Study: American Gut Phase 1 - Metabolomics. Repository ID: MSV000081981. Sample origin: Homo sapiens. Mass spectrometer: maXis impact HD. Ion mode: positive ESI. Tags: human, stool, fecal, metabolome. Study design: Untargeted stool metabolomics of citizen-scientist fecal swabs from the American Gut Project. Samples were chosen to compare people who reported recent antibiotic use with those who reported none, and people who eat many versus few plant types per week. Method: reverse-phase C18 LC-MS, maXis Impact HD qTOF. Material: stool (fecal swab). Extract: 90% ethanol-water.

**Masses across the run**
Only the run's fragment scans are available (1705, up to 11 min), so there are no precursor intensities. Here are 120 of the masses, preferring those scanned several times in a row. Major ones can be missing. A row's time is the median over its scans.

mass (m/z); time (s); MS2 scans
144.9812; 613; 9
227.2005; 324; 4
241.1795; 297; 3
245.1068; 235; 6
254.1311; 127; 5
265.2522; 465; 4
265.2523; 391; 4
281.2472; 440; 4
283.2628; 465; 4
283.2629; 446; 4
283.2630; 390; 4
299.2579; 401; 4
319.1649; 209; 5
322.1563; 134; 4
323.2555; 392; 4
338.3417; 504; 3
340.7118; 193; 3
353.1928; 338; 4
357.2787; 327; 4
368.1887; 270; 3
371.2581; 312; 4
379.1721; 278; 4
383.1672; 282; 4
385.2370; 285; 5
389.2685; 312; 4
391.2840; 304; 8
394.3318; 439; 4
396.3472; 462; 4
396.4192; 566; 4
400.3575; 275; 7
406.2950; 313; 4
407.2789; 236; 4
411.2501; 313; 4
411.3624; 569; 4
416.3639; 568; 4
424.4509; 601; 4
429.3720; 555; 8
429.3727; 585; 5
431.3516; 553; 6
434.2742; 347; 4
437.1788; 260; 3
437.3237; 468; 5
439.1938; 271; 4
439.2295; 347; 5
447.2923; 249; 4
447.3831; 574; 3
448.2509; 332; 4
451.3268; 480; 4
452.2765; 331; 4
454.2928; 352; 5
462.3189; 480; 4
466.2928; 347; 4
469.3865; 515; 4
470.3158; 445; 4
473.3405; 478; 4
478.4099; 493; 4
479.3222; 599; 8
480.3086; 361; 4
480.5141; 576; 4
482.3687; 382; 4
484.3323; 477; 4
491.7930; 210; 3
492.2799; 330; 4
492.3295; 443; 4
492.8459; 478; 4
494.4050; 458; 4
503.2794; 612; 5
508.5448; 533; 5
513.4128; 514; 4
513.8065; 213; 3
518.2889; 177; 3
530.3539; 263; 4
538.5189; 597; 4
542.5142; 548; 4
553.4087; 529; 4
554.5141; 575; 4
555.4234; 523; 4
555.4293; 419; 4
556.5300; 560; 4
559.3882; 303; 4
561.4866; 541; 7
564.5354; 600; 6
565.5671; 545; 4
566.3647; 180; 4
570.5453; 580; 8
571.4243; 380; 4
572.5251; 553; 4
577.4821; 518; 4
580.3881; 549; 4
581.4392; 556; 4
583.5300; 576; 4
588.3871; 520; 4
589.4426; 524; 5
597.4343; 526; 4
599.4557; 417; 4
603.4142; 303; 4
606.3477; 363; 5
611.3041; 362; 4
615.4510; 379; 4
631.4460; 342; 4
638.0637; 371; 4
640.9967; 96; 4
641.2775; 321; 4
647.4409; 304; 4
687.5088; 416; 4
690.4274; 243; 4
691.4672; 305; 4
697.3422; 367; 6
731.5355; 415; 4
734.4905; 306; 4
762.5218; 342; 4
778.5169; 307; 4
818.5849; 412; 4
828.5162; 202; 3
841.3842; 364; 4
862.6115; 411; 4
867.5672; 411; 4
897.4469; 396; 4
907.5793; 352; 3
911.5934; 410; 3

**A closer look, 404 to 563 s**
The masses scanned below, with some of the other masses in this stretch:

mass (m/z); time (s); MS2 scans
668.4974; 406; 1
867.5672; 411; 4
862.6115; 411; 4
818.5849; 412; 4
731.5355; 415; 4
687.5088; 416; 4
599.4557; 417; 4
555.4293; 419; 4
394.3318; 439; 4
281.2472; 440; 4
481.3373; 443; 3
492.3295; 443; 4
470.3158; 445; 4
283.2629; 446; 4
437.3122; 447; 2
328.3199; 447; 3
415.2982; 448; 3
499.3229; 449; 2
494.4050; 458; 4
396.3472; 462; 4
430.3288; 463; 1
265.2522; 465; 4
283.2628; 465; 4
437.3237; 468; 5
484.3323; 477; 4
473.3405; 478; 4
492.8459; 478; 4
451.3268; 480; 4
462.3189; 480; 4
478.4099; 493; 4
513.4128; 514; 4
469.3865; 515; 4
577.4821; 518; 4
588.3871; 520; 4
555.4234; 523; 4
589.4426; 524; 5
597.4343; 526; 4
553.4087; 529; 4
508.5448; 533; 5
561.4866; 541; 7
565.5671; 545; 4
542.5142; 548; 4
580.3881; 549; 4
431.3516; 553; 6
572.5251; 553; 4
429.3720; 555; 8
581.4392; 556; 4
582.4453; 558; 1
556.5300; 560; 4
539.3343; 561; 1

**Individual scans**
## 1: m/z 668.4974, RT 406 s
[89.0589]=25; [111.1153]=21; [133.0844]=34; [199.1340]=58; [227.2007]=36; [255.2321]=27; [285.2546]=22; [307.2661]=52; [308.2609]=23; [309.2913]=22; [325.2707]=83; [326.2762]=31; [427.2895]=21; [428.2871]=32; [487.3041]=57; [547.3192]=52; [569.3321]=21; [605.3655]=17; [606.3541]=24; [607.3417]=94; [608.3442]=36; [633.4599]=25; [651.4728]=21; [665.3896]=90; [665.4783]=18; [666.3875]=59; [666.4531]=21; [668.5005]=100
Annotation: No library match. No confident formula. Mass differences fit NH3 to 651.4728, H2O + NH3 to 633.4599. By mass alone: 89.0589 C4H9O2+. Commonly read as 89.0589 (polyethylene glycol unit), though other structures fit.

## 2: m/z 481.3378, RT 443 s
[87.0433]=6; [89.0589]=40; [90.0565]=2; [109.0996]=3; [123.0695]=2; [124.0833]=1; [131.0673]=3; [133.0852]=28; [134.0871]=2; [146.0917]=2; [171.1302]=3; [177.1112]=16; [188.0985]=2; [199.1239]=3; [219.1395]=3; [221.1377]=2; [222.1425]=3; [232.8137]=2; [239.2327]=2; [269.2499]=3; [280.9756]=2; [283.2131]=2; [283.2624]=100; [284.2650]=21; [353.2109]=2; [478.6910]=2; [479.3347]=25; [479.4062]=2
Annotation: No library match. No confident formula. By mass alone: 89.0589 C4H9O2+, 87.0433 C4H7O2+. Commonly read as 89.0589 (polyethylene glycol unit), though other structures fit.

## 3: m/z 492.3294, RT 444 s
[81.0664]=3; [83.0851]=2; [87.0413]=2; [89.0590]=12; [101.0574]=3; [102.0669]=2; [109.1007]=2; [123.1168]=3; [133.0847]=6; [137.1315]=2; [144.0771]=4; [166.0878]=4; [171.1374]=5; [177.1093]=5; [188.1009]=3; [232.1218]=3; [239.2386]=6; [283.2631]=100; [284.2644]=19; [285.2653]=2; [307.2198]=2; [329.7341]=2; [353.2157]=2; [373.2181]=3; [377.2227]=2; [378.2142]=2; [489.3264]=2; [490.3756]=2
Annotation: Best ion formula, uncertain: C28H46NO6+. This scan alone may not settle the call.
Fragment ions:
m/z 171.1374 C10H19O2+
m/z 283.2631 C18H35O2+

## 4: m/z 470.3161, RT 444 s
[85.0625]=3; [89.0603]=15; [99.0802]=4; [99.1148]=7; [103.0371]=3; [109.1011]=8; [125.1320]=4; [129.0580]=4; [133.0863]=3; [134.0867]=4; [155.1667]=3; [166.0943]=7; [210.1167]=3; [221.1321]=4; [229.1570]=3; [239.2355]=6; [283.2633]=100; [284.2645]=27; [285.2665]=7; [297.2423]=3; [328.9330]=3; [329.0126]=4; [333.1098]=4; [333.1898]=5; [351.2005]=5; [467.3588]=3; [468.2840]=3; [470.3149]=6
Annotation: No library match. No confident formula. By mass alone: 109.1011 C8H13+, 89.0603 C4H9O2+. Commonly read as 89.0603 (polyethylene glycol unit), though other structures fit.

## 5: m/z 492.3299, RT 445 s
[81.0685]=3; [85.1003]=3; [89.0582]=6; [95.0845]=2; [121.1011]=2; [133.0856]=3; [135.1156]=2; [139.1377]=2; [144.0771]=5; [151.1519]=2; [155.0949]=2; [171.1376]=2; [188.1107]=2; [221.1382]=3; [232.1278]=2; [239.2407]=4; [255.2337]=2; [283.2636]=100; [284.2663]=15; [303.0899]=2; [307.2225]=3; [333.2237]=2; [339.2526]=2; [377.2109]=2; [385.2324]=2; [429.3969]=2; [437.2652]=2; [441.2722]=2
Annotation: Best ion formula, uncertain: C28H46NO6+. This scan alone may not settle the call.
Fragment ions:
m/z 283.2636 C18H35O2+

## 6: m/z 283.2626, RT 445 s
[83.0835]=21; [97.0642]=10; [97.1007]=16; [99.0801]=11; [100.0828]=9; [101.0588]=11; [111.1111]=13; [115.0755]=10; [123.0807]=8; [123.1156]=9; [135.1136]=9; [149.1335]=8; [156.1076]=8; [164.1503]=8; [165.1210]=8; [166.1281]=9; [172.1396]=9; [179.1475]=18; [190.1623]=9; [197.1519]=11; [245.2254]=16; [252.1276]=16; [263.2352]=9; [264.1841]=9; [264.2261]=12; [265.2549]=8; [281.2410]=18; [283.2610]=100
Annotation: Best ion formula, uncertain: C18H35O2+.

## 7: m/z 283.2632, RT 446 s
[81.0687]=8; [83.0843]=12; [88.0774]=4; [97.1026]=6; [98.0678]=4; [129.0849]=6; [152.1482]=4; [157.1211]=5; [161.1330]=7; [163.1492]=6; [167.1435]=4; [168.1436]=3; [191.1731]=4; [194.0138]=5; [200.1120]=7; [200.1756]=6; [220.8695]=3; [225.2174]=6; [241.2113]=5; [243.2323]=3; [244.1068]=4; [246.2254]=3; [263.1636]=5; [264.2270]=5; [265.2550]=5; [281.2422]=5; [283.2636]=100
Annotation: Best ion formula, uncertain: C18H35O2+.

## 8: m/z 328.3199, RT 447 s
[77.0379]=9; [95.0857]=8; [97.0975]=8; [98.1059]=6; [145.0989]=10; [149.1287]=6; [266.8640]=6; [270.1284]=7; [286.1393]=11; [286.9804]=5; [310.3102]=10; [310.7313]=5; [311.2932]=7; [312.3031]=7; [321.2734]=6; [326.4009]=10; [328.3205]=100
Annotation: Composition C20H42NO2+; not identified further.

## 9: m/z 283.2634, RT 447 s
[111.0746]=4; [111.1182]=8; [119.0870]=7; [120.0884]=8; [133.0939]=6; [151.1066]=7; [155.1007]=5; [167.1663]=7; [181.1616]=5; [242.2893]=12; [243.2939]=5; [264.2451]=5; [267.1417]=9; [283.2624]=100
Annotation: Composition C18H35O2+; not identified further. This scan alone may not settle the call.

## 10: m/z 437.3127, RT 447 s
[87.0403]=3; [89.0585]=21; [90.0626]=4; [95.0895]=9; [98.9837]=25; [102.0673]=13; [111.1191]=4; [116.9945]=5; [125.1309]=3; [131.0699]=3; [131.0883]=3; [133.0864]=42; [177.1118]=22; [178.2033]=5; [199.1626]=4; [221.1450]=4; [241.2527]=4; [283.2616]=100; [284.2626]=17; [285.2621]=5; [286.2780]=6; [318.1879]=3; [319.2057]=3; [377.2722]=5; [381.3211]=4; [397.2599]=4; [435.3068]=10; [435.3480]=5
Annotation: Best ion formula, uncertain: C22H45O8+. This scan alone may not settle the call.
Fragment ions:
m/z 89.0585 C4H9O2+
m/z 133.0864 C6H13O3+
m/z 177.1118 C8H17O4+
m/z 241.2527 C16H33O+ (loss of C6H12O7)
m/z 283.2616 C18H35O2+ (loss of C4H10O6)

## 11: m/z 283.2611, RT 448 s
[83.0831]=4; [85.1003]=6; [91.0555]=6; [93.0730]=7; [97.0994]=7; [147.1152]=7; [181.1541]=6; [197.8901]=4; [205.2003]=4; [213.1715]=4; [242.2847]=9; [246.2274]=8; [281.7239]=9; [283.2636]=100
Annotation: Composition C18H35O2+; not identified further. This scan alone may not settle the call.

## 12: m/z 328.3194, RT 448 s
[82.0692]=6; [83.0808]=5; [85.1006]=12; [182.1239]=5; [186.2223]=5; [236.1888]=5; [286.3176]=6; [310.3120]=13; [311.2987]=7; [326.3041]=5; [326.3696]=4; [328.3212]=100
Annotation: Composition C20H42NO2+; not identified further.

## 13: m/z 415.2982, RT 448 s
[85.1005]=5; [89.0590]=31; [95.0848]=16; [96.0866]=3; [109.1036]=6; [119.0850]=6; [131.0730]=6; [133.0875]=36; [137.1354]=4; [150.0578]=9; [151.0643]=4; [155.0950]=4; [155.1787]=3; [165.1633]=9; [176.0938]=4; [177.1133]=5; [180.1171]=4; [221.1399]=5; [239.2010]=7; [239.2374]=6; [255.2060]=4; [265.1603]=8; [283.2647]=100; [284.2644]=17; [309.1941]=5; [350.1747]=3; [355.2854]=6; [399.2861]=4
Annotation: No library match. No confident formula. By mass alone: 165.1633 C12H21+, 119.0850 C9H11+, 95.0848 C7H11+, 89.0590 C4H9O2+, 85.1005 C6H13+. Commonly read as 89.0590 (polyethylene glycol unit), though other structures fit.

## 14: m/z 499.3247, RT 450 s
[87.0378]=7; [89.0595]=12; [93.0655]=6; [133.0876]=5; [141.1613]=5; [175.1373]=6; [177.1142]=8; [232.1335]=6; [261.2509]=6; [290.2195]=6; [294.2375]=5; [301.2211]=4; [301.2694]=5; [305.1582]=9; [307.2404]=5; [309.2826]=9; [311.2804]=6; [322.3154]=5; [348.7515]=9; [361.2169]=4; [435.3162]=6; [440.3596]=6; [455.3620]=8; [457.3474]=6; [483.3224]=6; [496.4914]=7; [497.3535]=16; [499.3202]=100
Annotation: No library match. No confident formula. By mass alone: 89.0595 C4H9O2+. Commonly read as 89.0595 (polyethylene glycol unit), though other structures fit.

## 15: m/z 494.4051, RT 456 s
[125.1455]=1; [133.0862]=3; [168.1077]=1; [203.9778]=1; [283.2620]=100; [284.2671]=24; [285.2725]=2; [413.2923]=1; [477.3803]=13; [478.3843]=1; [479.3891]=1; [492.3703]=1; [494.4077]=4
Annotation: Composition C26H56NO7+; not identified further. Some main peaks are unassigned, so the spectrum may be mixed.

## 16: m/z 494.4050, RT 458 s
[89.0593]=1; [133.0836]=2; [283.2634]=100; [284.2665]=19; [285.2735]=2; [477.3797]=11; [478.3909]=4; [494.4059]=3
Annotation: Composition C26H56NO7+; not identified further. Some main peaks are unassigned, so the spectrum may be mixed.

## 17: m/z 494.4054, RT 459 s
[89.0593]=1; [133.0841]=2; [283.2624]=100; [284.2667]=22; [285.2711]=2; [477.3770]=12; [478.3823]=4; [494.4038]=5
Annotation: Composition C26H56NO7+; not identified further. Some main peaks are unassigned, so the spectrum may be mixed.

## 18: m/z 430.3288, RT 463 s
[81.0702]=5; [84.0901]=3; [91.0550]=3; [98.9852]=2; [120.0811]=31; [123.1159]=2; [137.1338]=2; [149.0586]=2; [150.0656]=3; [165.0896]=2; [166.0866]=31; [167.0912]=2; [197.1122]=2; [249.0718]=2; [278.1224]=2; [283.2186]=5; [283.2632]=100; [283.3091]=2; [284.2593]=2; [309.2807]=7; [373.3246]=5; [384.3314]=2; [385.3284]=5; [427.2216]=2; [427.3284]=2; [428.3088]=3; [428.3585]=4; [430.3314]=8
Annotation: Composition C27H44NO3+; not identified further. This scan alone may not settle the call.
Fragment ions:
m/z 81.0702 C6H9+
m/z 120.0811 C8H10N+
m/z 166.0866 C9H12NO2+
m/z 283.2632 C18H35O2+ (loss of C9H9NO)
m/z 430.3314 precursor

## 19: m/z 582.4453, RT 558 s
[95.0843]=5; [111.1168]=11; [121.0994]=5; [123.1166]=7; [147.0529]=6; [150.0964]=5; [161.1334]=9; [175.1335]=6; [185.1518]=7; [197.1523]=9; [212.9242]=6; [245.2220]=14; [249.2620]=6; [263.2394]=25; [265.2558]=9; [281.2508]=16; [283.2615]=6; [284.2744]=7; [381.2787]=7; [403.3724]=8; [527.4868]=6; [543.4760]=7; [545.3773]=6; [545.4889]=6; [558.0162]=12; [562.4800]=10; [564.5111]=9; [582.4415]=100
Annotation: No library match. No confident formula. By mass alone: 123.1166 C9H15+, 111.1168 C8H15+.

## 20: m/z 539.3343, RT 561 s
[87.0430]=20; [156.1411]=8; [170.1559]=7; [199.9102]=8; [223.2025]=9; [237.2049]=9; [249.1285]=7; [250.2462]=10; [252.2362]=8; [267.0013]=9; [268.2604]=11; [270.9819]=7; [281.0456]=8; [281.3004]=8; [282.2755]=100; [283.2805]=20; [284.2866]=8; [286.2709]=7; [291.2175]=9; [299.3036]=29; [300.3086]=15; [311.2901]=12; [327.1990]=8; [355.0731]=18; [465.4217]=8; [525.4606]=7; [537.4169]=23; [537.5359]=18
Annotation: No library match. No confident formula. By mass alone: 87.0430 C4H7O2+.

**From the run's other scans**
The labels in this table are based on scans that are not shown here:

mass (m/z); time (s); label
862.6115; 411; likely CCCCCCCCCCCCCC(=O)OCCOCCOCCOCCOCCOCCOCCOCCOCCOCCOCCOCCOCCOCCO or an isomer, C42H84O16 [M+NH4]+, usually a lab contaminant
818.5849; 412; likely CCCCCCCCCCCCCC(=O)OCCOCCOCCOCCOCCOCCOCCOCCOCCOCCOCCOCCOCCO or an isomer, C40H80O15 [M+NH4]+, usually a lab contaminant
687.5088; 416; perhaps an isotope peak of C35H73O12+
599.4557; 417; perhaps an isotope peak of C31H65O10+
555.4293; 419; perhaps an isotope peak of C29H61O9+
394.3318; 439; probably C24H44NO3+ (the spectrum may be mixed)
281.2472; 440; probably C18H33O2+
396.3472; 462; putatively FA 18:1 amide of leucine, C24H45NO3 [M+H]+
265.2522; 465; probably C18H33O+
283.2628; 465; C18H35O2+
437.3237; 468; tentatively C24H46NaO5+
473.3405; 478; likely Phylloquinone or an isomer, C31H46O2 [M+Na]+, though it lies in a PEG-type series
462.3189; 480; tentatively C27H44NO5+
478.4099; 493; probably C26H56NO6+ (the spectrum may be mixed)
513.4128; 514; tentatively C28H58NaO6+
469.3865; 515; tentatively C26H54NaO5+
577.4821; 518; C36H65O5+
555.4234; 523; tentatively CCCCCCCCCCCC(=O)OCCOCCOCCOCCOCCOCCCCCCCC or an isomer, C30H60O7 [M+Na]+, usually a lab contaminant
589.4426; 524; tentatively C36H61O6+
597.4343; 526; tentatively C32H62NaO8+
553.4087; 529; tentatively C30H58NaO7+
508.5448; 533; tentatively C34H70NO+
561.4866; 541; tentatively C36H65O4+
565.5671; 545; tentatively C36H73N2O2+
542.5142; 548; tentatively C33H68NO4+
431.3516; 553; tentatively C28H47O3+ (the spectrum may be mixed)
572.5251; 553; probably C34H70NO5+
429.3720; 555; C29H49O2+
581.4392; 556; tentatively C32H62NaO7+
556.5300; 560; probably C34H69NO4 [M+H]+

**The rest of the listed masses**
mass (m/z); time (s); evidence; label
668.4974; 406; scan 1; unknown
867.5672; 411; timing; probably [M+Na]+ of the molecule that gives 862.6115 (C42H84O16), usually a lab contaminant
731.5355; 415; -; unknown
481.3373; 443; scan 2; unknown
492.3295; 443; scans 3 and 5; tentatively C28H46NO6+
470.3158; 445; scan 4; unknown
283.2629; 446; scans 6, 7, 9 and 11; tentatively C18H35O2+
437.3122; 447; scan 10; tentatively C22H45O8+
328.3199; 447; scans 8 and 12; probably C20H42NO2+
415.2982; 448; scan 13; unknown
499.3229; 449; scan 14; unknown
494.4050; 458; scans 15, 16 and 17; probably C26H56NO7+ (the spectrum may be mixed)
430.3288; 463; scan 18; probably C27H44NO3+
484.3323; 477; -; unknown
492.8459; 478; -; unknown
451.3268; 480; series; probably an ethoxylated polymer, one of a series with steps of C2H4O
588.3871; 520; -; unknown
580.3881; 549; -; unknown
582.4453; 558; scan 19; unknown
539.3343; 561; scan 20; unknown

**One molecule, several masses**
- At 411 s, 2 masses probably come from one molecule, likely CCCCCCCCCCCCCC(=O)OCCOCCOCCOCCOCCOCCOCCOCCOCCOCCOCCOCCOCCOCCO or an isomer (C42H84O16), usually a lab contaminant: 862.6115 [M+NH4]+ and 867.5672 [M+Na]+.